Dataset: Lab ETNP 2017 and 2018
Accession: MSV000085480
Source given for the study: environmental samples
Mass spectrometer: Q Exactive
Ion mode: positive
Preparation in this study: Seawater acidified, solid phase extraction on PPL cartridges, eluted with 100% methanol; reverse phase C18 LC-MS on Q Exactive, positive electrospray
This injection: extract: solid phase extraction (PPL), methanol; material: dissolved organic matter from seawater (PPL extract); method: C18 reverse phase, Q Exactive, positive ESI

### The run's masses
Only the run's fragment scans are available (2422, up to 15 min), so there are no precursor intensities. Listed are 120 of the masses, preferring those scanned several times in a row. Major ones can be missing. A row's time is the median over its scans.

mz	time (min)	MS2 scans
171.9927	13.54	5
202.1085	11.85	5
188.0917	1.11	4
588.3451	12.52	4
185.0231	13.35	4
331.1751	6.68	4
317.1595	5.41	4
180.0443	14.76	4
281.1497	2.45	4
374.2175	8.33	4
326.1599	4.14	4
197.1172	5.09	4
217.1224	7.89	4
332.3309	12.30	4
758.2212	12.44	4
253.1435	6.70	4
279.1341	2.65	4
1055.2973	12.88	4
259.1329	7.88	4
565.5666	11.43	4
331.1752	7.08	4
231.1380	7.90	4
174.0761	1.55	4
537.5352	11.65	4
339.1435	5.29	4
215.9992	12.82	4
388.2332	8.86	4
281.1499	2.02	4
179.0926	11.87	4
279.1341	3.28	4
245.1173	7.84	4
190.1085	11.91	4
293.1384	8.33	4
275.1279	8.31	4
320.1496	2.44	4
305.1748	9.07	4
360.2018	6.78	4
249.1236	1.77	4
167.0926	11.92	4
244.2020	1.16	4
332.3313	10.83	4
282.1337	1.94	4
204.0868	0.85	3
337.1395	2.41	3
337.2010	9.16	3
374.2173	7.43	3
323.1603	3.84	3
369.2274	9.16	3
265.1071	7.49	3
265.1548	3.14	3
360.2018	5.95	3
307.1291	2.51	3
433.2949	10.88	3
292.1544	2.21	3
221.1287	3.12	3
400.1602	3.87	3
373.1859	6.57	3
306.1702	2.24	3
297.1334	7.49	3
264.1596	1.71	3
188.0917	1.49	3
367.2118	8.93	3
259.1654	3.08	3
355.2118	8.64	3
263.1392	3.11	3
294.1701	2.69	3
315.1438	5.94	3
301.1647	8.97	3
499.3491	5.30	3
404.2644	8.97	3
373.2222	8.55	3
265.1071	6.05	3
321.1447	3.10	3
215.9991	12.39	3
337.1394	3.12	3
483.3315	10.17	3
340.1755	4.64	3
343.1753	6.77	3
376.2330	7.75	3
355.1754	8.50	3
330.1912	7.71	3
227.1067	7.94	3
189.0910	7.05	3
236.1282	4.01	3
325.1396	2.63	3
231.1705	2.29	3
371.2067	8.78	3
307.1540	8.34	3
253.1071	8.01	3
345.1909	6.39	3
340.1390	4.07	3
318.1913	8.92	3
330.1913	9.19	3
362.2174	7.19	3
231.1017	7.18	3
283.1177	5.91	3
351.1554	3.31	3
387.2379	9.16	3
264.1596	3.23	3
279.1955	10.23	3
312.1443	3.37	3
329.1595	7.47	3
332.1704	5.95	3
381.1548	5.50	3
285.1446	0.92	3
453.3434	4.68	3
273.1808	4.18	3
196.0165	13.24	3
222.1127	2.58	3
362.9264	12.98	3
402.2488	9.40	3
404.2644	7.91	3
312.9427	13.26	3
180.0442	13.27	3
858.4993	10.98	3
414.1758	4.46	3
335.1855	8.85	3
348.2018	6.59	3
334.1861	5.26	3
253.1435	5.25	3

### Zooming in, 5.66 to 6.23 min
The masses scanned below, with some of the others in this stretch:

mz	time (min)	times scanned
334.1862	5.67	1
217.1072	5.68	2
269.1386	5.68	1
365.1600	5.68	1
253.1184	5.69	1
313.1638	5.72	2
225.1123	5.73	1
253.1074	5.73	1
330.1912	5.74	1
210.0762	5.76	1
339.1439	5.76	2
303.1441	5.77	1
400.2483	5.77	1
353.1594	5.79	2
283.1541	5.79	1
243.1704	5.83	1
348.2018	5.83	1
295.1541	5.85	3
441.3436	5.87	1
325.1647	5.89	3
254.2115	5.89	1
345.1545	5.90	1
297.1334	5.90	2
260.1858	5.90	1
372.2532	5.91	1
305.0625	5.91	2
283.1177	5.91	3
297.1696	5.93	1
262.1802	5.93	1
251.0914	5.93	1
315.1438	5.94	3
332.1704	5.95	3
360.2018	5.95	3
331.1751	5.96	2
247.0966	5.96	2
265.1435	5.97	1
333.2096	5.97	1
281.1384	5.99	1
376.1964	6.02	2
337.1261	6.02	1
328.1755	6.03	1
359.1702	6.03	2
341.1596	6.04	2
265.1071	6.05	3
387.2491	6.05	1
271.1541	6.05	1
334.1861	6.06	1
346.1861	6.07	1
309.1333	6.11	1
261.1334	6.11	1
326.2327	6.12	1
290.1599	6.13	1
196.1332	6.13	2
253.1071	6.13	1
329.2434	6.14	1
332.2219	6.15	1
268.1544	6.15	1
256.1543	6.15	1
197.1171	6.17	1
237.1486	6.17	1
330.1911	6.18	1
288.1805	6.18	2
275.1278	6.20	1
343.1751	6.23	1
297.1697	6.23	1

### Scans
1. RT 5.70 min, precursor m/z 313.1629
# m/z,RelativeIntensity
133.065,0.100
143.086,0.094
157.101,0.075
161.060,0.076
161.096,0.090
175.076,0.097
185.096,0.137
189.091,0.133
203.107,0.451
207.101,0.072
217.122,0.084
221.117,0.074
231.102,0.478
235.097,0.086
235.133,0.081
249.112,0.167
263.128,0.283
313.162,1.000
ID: Fragments with one fitting formula: 157.101 C12H13+, 143.086 C11H11+.

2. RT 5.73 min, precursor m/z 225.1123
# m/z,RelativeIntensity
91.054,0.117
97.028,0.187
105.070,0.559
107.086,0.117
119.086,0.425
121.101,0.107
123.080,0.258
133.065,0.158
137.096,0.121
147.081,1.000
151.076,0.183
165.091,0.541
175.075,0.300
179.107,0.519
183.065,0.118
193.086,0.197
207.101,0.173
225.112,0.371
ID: Composition C12H17O4+; not identified further.
Peak assignments:
- 91.054 C7H7+
- 97.028 C5H5O2+
- 105.070 C8H9+
- 107.086 C8H11+
- 119.086 C9H11+
- 121.101 C9H13+
- 123.080 C8H11O+
- 133.065 C9H9O+ (C3H8O3 lost)
- 137.096 C9H13O+ (C3H4O3 lost)
- 147.081 C10H11O+ (C2H6O3 lost)
- 151.076 C9H11O2+ (C3H6O2 lost)
- 165.091 C10H13O2+ (C2H4O2 lost)
- 175.075 C11H11O2+
- 179.107 C11H15O2+ (CH2O2 lost)
- 183.065 C9H11O4+ (C3H6 lost)
- 193.086 C11H13O3+ (CH4O lost)
- 207.101 C12H15O3+ (H2O lost)
- 225.112 C12H17O4+ precursor

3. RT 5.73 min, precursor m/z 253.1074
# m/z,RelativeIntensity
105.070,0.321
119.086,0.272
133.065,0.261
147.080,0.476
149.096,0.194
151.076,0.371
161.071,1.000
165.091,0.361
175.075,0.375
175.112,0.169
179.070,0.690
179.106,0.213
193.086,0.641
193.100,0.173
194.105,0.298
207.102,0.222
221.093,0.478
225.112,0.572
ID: Composition C13H17O5+; not identified further.
Peak assignments:
- 105.070 C8H9+
- 119.086 C9H11+
- 133.065 C9H9O+
- 147.080 C10H11O+
- 149.096 C10H13O+
- 151.076 C9H11O2+
- 165.091 C10H13O2+ (C3H4O3 lost)
- 175.075 C11H11O2+ (C2H6O3 lost)
- 175.112 C12H15O+ (CH2O4 lost)
- 179.070 C10H11O3+ (C3H6O2 lost)
- 179.106 C11H15O2+ (C2H2O3 lost)
- 193.086 C11H13O3+ (C2H4O2 lost)
- 207.102 C12H15O3+ (CH2O2 lost)
- 225.112 C12H17O4+ (CO lost)

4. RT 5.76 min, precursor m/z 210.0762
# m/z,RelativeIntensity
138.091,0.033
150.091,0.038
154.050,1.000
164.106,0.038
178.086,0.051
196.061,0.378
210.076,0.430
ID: Composition C10H12NO4+; not identified further.
Peak assignments:
- 154.050 C7H8NO3+ (C3H4O lost)
- 196.061 C9H10NO4+ (CH2 lost)
- 210.076 C10H12NO4+ precursor

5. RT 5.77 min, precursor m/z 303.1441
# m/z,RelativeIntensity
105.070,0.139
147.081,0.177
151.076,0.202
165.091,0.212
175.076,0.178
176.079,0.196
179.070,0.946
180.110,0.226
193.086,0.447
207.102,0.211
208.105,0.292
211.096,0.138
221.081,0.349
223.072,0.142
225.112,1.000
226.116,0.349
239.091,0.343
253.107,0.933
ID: Likely formula C14H22O7 ([M+H]+, ion C14H23O7+).
Peak assignments:
- 105.070 C8H9+
- 147.081 C10H11O+
- 151.076 C9H11O2+
- 165.091 C10H13O2+
- 175.076 C11H11O2+
- 193.086 C11H13O3+
- 207.102 C12H15O3+
- 211.096 C11H15O4+ (C3H8O3 lost)
- 221.081 C12H13O4+
- 225.112 C12H17O4+ (C2H6O3 lost)
- 239.091 C12H15O5+
- 253.107 C13H17O5+

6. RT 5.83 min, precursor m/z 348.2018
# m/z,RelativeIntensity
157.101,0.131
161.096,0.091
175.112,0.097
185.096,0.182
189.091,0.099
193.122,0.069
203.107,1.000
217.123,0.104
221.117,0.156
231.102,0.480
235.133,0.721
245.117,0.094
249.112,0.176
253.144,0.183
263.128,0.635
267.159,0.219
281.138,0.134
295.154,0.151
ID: Likely formula C16H26O7 ([M+NH4]+, ion C16H30NO7+).
Peak assignments:
- 157.101 C12H13+
- 161.096 C11H13O+
- 175.112 C12H15O+
- 185.096 C13H13O+
- 189.091 C12H13O2+
- 203.107 C13H15O2+
- 217.123 C14H17O2+
- 221.117 C13H17O3+
- 231.102 C14H15O3+
- 235.133 C14H19O3+
- 245.117 C15H17O3+
- 249.112 C14H17O4+
- 253.144 C14H21O4+
- 263.128 C15H19O4+
- 267.159 C15H23O4+
- 281.138 C15H21O5+
- 295.154 C16H23O5+ (2 H2O + NH3 lost)

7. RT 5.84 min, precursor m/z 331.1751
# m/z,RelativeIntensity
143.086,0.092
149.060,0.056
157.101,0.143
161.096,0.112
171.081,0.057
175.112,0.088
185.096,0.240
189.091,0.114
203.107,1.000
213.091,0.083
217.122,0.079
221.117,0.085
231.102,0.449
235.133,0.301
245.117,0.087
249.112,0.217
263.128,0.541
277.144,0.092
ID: Likely formula C16H26O7 ([M+H]+, ion C16H27O7+).
Peak assignments:
- 143.086 C11H11+
- 149.060 C9H9O2+
- 157.101 C12H13+
- 161.096 C11H13O+
- 171.081 C12H11O+
- 175.112 C12H15O+
- 185.096 C13H13O+
- 203.107 C13H15O2+
- 213.091 C14H13O2+
- 217.122 C14H17O2+
- 221.117 C13H17O3+
- 231.102 C14H15O3+
- 235.133 C14H19O3+
- 245.117 C15H17O3+
- 249.112 C14H17O4+
- 263.128 C15H19O4+
- 277.144 C16H21O4+ (3 H2O lost)

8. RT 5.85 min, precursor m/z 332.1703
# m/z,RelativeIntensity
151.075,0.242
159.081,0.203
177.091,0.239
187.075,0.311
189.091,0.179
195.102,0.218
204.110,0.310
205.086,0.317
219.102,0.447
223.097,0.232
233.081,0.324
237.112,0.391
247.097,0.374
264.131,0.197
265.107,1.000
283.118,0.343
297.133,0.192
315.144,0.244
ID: Likely formula C15H22O7 ([M+NH4]+, ion C15H26NO7+).
Peak assignments:
- 151.075 C9H11O2+
- 159.081 C11H11O+
- 177.091 C11H13O2+
- 187.075 C12H11O2+
- 189.091 C12H13O2+
- 195.102 C11H15O3+
- 205.086 C12H13O3+
- 219.102 C13H15O3+
- 223.097 C12H15O4+
- 233.081 C13H13O4+
- 237.112 C13H17O4+
- 247.097 C14H15O4+
- 265.107 C14H17O5+
- 283.118 C14H19O6+
- 297.133 C15H21O6+ (H2O + NH3 lost)
- 315.144 C15H23O7+ (NH3 lost)

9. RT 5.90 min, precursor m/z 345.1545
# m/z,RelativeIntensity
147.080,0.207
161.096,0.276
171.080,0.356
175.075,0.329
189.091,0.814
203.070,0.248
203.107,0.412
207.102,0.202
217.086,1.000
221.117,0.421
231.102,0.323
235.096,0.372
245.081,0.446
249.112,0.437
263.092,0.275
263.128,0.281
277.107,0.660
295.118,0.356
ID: Composition C16H25O8+; not identified further. Likely class: Carboxylic acids and derivatives.
Peak assignments:
- 147.080 C10H11O+
- 161.096 C11H13O+
- 171.080 C12H11O+
- 175.075 C11H11O2+
- 189.091 C12H13O2+
- 203.107 C13H15O2+
- 207.102 C12H15O3+
- 217.086 C13H13O3+
- 221.117 C13H17O3+
- 231.102 C14H15O3+
- 235.096 C13H15O4+
- 245.081 C14H13O4+
- 249.112 C14H17O4+
- 263.092 C14H15O5+
- 263.128 C15H19O4+
- 277.107 C15H17O5+
- 295.118 C15H19O6+

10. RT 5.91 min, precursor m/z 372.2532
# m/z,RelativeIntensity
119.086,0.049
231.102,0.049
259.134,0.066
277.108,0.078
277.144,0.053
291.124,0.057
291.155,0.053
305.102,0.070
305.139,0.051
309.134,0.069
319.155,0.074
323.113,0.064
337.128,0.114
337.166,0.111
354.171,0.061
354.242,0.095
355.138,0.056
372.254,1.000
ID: Mass differences fit H2O to 354.242. Fragments with one fitting formula: 119.086 C9H11+.

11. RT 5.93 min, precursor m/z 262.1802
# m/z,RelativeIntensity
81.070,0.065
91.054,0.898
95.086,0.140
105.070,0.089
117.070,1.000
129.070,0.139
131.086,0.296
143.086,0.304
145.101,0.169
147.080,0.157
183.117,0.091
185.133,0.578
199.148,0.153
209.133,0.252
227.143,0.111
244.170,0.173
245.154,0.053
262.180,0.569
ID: Composition C16H24NO2+; not identified further.
Peak assignments:
- 81.070 C6H9+
- 91.054 C7H7+
- 95.086 C7H11+
- 105.070 C8H9+
- 117.070 C9H9+
- 129.070 C10H9+
- 131.086 C10H11+
- 143.086 C11H11+
- 145.101 C11H13+
- 147.080 C10H11O+
- 183.117 C14H15+
- 185.133 C14H17+ (C2H7NO2 lost)
- 199.148 C15H19+ (CH5NO2 lost)
- 209.133 C16H17+ (2 H2O + NH3 lost)
- 227.143 C16H19O+ (H2O + NH3 lost)
- 244.170 C16H22NO+ (H2O lost)
- 245.154 C16H21O2+ (NH3 lost)
- 262.180 C16H24NO2+ precursor

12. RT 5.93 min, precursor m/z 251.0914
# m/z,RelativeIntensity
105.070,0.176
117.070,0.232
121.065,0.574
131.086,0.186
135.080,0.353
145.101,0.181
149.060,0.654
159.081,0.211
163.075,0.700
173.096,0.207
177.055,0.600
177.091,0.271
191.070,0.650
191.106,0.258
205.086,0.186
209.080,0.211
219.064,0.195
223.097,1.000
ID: Composition C13H15O5+; not identified further.
Peak assignments:
- 105.070 C8H9+
- 117.070 C9H9+
- 121.065 C8H9O+
- 131.086 C10H11+
- 135.080 C9H11O+
- 145.101 C11H13+
- 149.060 C9H9O2+
- 159.081 C11H11O+ (C2H4O4 lost)
- 163.075 C10H11O2+ (C3H4O3 lost)
- 173.096 C12H13O+ (CH2O4 lost)
- 177.055 C10H9O3+ (C3H6O2 lost)
- 177.091 C11H13O2+ (C2H2O3 lost)
- 191.070 C11H11O3+ (C2H4O2 lost)
- 205.086 C12H13O3+ (CH2O2 lost)
- 209.080 C11H13O4+ (C2H2O lost)
- 223.097 C12H15O4+ (CO lost)

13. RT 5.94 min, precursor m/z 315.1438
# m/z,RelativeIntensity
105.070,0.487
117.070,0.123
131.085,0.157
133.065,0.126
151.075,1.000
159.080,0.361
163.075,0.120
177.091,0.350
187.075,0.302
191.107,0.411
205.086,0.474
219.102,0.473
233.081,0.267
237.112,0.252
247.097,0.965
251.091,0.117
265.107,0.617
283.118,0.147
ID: Comes out with scan 8, and together they fit one molecule, C15H22O7, as [M+NH4]+ there and [M+H]+ here. The ion is then C15H23O7+.
Peak assignments:
- 105.070 C8H9+
- 117.070 C9H9+
- 131.085 C10H11+
- 133.065 C9H9O+
- 151.075 C9H11O2+
- 159.080 C11H11O+
- 163.075 C10H11O2+
- 177.091 C11H13O2+
- 187.075 C12H11O2+
- 191.107 C12H15O2+
- 205.086 C12H13O3+
- 219.102 C13H15O3+
- 233.081 C13H13O4+
- 237.112 C13H17O4+ (C2H6O3 lost)
- 247.097 C14H15O4+
- 251.091 C13H15O5+
- 265.107 C14H17O5+
- 283.118 C14H19O6+ (CH4O lost)

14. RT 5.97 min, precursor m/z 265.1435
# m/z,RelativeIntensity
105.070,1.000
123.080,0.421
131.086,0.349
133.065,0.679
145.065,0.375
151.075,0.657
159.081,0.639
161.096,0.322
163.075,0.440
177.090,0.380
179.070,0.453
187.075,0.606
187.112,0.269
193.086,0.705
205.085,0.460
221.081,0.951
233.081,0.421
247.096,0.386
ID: Composition C15H21O4+; not identified further.
Peak assignments:
- 105.070 C8H9+
- 123.080 C8H11O+
- 131.086 C10H11+
- 133.065 C9H9O+
- 145.065 C10H9O+
- 151.075 C9H11O2+
- 159.081 C11H11O+
- 161.096 C11H13O+
- 163.075 C10H11O2+
- 177.090 C11H13O2+ (C4H8O2 lost)
- 179.070 C10H11O3+ (C5H10O lost)
- 187.075 C12H11O2+
- 187.112 C13H15O+ (C2H6O3 lost)
- 193.086 C11H13O3+ (C4H8O lost)
- 205.085 C12H13O3+ (C3H8O lost)
- 221.081 C12H13O4+ (C3H8 lost)

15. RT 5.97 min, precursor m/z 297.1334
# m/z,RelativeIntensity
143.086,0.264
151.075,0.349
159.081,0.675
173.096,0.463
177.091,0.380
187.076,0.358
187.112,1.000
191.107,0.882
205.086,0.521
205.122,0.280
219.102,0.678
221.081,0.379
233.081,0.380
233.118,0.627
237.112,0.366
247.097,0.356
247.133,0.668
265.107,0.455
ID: Comes out with scan 8, and the two masses fit one molecule, C15H22O7, as [M+NH4]+ there and [M+H-H2O]+ here. So this ion is probably C15H21O6+.
Peak assignments:
- 143.086 C11H11+
- 151.075 C9H11O2+
- 159.081 C11H11O+
- 173.096 C12H13O+
- 177.091 C11H13O2+
- 187.076 C12H11O2+
- 187.112 C13H15O+
- 191.107 C12H15O2+
- 205.086 C12H13O3+ (C3H8O3 lost)
- 205.122 C13H17O2+ (C2H4O4 lost)
- 219.102 C13H15O3+ (C2H6O3 lost)
- 221.081 C12H13O4+ (C3H8O2 lost)
- 233.081 C13H13O4+
- 233.118 C14H17O3+ (CH2O2 + H2O lost)
- 237.112 C13H17O4+ (C2H4O2 lost)
- 247.097 C14H15O4+
- 265.107 C14H17O5+ (CH4O lost)

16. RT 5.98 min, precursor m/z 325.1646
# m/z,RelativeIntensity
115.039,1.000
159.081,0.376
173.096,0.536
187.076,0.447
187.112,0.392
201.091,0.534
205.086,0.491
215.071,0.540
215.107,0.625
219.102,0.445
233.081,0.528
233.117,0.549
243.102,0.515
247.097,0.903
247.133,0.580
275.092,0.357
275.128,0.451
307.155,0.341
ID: Likely formula C17H24O6 ([M+H]+, ion C17H25O6+).
Peak assignments:
- 115.039 C5H7O3+
- 159.081 C11H11O+
- 173.096 C12H13O+
- 187.112 C13H15O+
- 205.086 C12H13O3+
- 215.107 C14H15O2+
- 219.102 C13H15O3+
- 233.117 C14H17O3+ (C3H8O3 lost)
- 243.102 C15H15O3+
- 247.097 C14H15O4+
- 247.133 C15H19O3+ (C2H6O3 lost)
- 275.128 C16H19O4+
- 307.155 C17H23O5+ (H2O lost)

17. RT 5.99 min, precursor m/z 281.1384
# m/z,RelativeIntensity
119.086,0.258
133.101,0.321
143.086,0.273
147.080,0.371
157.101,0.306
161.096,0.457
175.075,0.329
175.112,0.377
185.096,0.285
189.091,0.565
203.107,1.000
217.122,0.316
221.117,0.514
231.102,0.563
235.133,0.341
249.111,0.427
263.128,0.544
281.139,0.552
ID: Composition C15H21O5+; not identified further.
Peak assignments:
- 119.086 C9H11+
- 133.101 C10H13+
- 143.086 C11H11+
- 147.080 C10H11O+
- 157.101 C12H13+
- 161.096 C11H13O+
- 175.075 C11H11O2+
- 175.112 C12H15O+
- 185.096 C13H13O+
- 189.091 C12H13O2+ (C3H8O3 lost)
- 203.107 C13H15O2+ (C2H6O3 lost)
- 217.122 C14H17O2+ (CH2O2 + H2O lost)
- 221.117 C13H17O3+ (C2H4O2 lost)
- 231.102 C14H15O3+
- 235.133 C14H19O3+ (CH2O2 lost)
- 263.128 C15H19O4+ (H2O lost)
- 281.139 C15H21O5+ precursor

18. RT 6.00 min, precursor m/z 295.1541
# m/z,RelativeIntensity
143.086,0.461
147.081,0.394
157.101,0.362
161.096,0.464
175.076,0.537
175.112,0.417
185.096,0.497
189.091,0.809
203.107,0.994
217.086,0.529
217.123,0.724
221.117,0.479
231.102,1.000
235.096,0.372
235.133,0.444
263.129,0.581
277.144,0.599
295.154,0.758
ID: Composition C16H23O5+; not identified further.
Peak assignments:
- 143.086 C11H11+
- 147.081 C10H11O+
- 157.101 C12H13+
- 161.096 C11H13O+
- 175.076 C11H11O2+
- 175.112 C12H15O+
- 185.096 C13H13O+
- 189.091 C12H13O2+
- 203.107 C13H15O2+ (C3H8O3 lost)
- 217.086 C13H13O3+
- 217.123 C14H17O2+ (C2H6O3 lost)
- 221.117 C13H17O3+ (C3H6O2 lost)
- 231.102 C14H15O3+
- 235.096 C13H15O4+ (C3H8O lost)
- 235.133 C14H19O3+ (C2H4O2 lost)
- 277.144 C16H21O4+ (H2O lost)
- 295.154 C16H23O5+ precursor

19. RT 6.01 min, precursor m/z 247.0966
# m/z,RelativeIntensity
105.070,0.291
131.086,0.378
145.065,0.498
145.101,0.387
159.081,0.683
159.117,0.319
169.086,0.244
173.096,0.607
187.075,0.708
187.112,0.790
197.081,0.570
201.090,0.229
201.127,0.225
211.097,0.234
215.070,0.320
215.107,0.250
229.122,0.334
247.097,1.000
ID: Composition C14H15O4+; not identified further.
Peak assignments:
- 105.070 C8H9+
- 131.086 C10H11+
- 145.065 C10H9O+
- 145.101 C11H13+
- 159.081 C11H11O+ (C3H4O3 lost)
- 159.117 C12H15+ (C2O4 lost)
- 173.096 C12H13O+ (C2H2O3 lost)
- 187.075 C12H11O2+ (C2H4O2 lost)
- 197.081 C10H13O4+ (C4H2 lost)
- 201.090 C13H13O2+ (CH2O2 lost)
- 215.070 C13H11O3+ (CH4O lost)
- 247.097 C14H15O4+ precursor

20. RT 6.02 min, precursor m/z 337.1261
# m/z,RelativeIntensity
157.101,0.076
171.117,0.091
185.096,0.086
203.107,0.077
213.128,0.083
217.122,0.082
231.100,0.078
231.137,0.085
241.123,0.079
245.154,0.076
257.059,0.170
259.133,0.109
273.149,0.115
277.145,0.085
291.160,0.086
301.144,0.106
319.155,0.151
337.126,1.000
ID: Elutes with scan 8, and the two masses fit one molecule, C15H22O7, as [M+NH4]+ there and [M+Na]+ here. The ion is then C15H22NaO7+.

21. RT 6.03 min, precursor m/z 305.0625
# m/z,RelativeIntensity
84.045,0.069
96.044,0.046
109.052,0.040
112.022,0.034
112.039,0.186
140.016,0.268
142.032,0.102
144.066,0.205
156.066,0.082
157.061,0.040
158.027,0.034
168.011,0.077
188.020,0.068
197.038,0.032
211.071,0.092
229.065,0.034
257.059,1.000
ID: Composition C11H17N2O4S2+; not identified further.
Peak assignments:
- 84.045 C4H6NO+
- 96.044 C5H6NO+
- 112.039 C5H6NO2+
- 140.016 C6H6NOS+
- 142.032 C6H8NOS+
- 144.066 C6H10NO3+
- 156.066 C7H10NO3+
- 157.061 C6H9N2O3+
- 168.011 C7H6NO2S+
- 188.020 C7H10NOS2+
- 211.071 C9H11N2O4+ (C2H6S2 lost)
- 257.059 C10H13N2O4S+ (CH4S lost)

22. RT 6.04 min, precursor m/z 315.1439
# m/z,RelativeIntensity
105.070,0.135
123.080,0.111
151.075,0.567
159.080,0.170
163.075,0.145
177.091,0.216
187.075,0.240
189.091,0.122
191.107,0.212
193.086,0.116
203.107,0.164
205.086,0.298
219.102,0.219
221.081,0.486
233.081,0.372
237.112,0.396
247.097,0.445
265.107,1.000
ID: Elutes with scan 8, and the two masses fit one molecule, C15H22O7, as [M+NH4]+ there and [M+H]+ here. So this ion is probably C15H23O7+.
Peak assignments:
- 105.070 C8H9+
- 123.080 C8H11O+
- 151.075 C9H11O2+
- 159.080 C11H11O+
- 163.075 C10H11O2+
- 177.091 C11H13O2+
- 187.075 C12H11O2+
- 189.091 C12H13O2+
- 191.107 C12H15O2+
- 193.086 C11H13O3+
- 203.107 C13H15O2+
- 205.086 C12H13O3+
- 219.102 C13H15O3+
- 221.081 C12H13O4+
- 233.081 C13H13O4+
- 237.112 C13H17O4+ (C2H6O3 lost)
- 247.097 C14H15O4+
- 265.107 C14H17O5+

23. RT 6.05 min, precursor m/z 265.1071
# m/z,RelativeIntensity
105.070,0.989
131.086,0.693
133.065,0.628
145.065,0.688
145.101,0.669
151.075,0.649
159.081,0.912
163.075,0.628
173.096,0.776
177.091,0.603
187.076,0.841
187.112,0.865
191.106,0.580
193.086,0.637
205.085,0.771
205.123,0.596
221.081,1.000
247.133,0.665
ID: Composition C14H17O5+; not identified further.
Peak assignments:
- 105.070 C8H9+
- 131.086 C10H11+
- 133.065 C9H9O+
- 145.065 C10H9O+
- 145.101 C11H13+
- 151.075 C9H11O2+
- 159.081 C11H11O+
- 163.075 C10H11O2+
- 173.096 C12H13O+ (C2H4O4 lost)
- 177.091 C11H13O2+ (C3H4O3 lost)
- 187.076 C12H11O2+ (C2H6O3 lost)
- 187.112 C13H15O+ (CH2O4 lost)
- 191.106 C12H15O2+ (C2H2O3 lost)
- 193.086 C11H13O3+ (C3H4O2 lost)
- 205.085 C12H13O3+ (C2H4O2 lost)
- 221.081 C12H13O4+ (C2H4O lost)

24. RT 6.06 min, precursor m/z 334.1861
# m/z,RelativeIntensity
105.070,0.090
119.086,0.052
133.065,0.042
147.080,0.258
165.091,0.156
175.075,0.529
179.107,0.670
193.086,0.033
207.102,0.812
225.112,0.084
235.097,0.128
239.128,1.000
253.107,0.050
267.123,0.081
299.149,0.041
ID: Likely formula C15H24O7 ([M+NH4]+, ion C15H28NO7+).
Peak assignments:
- 105.070 C8H9+
- 119.086 C9H11+
- 133.065 C9H9O+
- 147.080 C10H11O+
- 165.091 C10H13O2+
- 175.075 C11H11O2+
- 179.107 C11H15O2+
- 207.102 C12H15O3+
- 225.112 C12H17O4+
- 235.097 C13H15O4+
- 239.128 C13H19O4+
- 253.107 C13H17O5+
- 267.123 C14H19O5+
- 299.149 C15H23O6+ (H2O + NH3 lost)

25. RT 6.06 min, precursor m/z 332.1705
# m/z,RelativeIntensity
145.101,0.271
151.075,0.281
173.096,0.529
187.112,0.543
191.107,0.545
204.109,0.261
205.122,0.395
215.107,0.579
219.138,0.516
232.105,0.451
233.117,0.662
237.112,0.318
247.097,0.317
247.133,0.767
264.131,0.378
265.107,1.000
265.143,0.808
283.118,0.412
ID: Likely formula C15H22O7 ([M+NH4]+, ion C15H26NO7+).
Peak assignments:
- 145.101 C11H13+
- 151.075 C9H11O2+
- 173.096 C12H13O+
- 187.112 C13H15O+
- 191.107 C12H15O2+
- 205.122 C13H17O2+
- 215.107 C14H15O2+
- 219.138 C14H19O2+
- 233.117 C14H17O3+
- 237.112 C13H17O4+
- 247.097 C14H15O4+
- 265.107 C14H17O5+
- 283.118 C14H19O6+

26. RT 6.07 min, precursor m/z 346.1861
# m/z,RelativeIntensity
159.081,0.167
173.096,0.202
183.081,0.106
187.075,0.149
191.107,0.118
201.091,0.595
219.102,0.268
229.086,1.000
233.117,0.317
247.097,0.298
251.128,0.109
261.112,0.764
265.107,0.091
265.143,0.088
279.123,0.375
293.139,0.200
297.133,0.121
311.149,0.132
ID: Likely formula C16H24O7 ([M+NH4]+, ion C16H28NO7+).
Peak assignments:
- 159.081 C11H11O+
- 173.096 C12H13O+
- 183.081 C13H11O+
- 187.075 C12H11O2+
- 201.091 C13H13O2+
- 219.102 C13H15O3+
- 229.086 C14H13O3+
- 233.117 C14H17O3+
- 247.097 C14H15O4+
- 251.128 C14H19O4+
- 261.112 C15H17O4+
- 265.107 C14H17O5+
- 265.143 C15H21O4+
- 279.123 C15H19O5+
- 293.139 C16H21O5+ (2 H2O + NH3 lost)
- 297.133 C15H21O6+
- 311.149 C16H23O6+ (H2O + NH3 lost)

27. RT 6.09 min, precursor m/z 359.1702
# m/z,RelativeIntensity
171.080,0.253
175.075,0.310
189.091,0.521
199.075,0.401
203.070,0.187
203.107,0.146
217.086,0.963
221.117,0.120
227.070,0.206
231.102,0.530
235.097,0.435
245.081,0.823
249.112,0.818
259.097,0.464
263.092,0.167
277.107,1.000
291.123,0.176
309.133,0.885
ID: Likely formula C17H26O8 ([M+H]+, ion C17H27O8+).
Peak assignments:
- 171.080 C12H11O+
- 175.075 C11H11O2+
- 189.091 C12H13O2+
- 221.117 C13H17O3+
- 227.070 C14H11O3+
- 231.102 C14H15O3+
- 245.081 C14H13O4+
- 249.112 C14H17O4+
- 259.097 C15H15O4+
- 263.092 C14H15O5+
- 277.107 C15H17O5+
- 291.123 C16H19O5+
- 309.133 C16H21O6+

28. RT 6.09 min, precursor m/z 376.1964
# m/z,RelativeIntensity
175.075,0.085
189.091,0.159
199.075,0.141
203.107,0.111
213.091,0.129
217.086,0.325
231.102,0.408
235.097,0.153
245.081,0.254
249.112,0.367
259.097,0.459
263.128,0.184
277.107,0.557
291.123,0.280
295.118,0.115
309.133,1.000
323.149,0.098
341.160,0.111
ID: Comes out with scan 27, and the two masses fit one molecule, C17H26O8, as [M+H]+ there and [M+NH4]+ here. The ion is then C17H30NO8+.
Peak assignments:
- 175.075 C11H11O2+
- 189.091 C12H13O2+
- 199.075 C13H11O2+
- 203.107 C13H15O2+
- 213.091 C14H13O2+
- 231.102 C14H15O3+
- 245.081 C14H13O4+
- 249.112 C14H17O4+
- 259.097 C15H15O4+
- 263.128 C15H19O4+
- 277.107 C15H17O5+
- 291.123 C16H19O5+
- 295.118 C15H19O6+
- 309.133 C16H21O6+
- 323.149 C17H23O6+ (2 H2O + NH3 lost)
- 341.160 C17H25O7+ (H2O + NH3 lost)

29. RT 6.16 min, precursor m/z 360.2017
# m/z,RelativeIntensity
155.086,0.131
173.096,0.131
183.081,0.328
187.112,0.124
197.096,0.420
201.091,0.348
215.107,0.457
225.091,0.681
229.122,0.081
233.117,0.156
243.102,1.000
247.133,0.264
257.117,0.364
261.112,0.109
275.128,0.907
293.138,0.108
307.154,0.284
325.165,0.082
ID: Likely formula C17H26O7 ([M+NH4]+, ion C17H30NO7+).
Peak assignments:
- 155.086 C12H11+
- 173.096 C12H13O+
- 183.081 C13H11O+
- 187.112 C13H15O+
- 197.096 C14H13O+
- 215.107 C14H15O2+
- 229.122 C15H17O2+
- 233.117 C14H17O3+
- 243.102 C15H15O3+
- 247.133 C15H19O3+
- 257.117 C16H17O3+
- 261.112 C15H17O4+
- 275.128 C16H19O4+
- 293.138 C16H21O5+
- 307.154 C17H23O5+ (2 H2O + NH3 lost)
- 325.165 C17H25O6+ (H2O + NH3 lost)

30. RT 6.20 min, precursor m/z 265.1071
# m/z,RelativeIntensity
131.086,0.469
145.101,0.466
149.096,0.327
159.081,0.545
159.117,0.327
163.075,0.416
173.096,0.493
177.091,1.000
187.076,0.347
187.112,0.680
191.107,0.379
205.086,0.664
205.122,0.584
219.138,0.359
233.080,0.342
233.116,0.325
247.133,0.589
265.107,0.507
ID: Probably not a sample metabolite as such: calcium adduct ion, CaC11H22O3Na+.

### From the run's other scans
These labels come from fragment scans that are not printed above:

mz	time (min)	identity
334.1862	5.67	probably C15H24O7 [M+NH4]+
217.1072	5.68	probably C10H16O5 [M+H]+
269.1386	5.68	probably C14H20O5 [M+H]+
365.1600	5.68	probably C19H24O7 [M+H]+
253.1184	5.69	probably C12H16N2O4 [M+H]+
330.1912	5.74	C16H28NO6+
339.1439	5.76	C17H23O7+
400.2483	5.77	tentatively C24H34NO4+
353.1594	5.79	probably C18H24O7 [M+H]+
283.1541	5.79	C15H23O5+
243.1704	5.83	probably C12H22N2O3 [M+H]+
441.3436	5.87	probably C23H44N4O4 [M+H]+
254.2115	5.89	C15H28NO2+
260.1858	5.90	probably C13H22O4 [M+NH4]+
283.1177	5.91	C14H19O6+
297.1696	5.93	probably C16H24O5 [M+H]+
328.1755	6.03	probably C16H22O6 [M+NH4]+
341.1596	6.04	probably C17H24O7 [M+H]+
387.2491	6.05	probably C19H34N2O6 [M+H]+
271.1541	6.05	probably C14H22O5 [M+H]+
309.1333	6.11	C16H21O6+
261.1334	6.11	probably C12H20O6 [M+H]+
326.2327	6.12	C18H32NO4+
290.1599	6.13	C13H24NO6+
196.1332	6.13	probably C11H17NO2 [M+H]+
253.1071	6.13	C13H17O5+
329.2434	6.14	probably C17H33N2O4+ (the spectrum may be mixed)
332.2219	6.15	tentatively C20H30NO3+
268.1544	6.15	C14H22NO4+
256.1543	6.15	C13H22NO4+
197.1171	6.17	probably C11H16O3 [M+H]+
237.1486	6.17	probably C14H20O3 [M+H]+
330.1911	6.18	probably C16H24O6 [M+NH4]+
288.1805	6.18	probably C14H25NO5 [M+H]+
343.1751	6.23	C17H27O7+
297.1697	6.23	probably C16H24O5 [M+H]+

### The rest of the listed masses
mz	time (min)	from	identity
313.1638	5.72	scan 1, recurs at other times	no label (perhaps background, or a peak's tail)
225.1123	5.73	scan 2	C12H17O4+
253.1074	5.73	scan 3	C13H17O5+
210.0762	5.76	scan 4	C10H12NO4+
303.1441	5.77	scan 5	probably C14H22O7 [M+H]+
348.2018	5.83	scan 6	probably C16H26O7 [M+NH4]+
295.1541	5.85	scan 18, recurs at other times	C16H23O5+ (perhaps background, or a peak's tail)
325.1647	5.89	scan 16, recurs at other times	probably C17H24O6 [M+H]+ (perhaps background, or a peak's tail)
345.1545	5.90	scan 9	C16H25O8+
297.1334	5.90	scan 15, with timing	probably [M+H-H2O]+ of the molecule that gives 315.1438 (C15H22O7)
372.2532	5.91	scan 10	no label
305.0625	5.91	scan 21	C11H17N2O4S2+
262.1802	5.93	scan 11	C16H24NO2+
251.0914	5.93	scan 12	C13H15O5+
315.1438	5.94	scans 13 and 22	probably C15H22O7 [M+H]+
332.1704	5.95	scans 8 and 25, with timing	probably [M+NH4]+ of the molecule that gives 315.1438 (C15H22O7)
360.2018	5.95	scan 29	probably C17H26O7 [M+NH4]+
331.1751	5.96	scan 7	probably C16H26O7 [M+H]+
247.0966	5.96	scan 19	C14H15O4+
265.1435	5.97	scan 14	C15H21O4+
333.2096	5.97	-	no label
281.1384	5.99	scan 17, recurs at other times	C15H21O5+ (perhaps background, or a peak's tail)
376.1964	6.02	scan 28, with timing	probably [M+NH4]+ of the molecule that gives 359.1702 (C17H26O8)
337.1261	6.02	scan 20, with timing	probably [M+Na]+ of the molecule that gives 315.1438 (C15H22O7)
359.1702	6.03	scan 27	probably C17H26O8 [M+H]+
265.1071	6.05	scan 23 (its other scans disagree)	C14H17O5+
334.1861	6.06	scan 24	probably C15H24O7 [M+NH4]+
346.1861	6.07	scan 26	probably C16H24O7 [M+NH4]+
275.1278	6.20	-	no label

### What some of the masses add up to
- At 5.94 min, 4 masses probably come from one molecule, C15H22O7: 315.1438 [M+H]+, 337.1261 [M+Na]+, 332.1704 [M+NH4]+ and 297.1334 [M+H-H2O]+.
- At 6.03 min, 2 masses probably come from one molecule, C17H26O8: 359.1702 [M+H]+ and 376.1964 [M+NH4]+.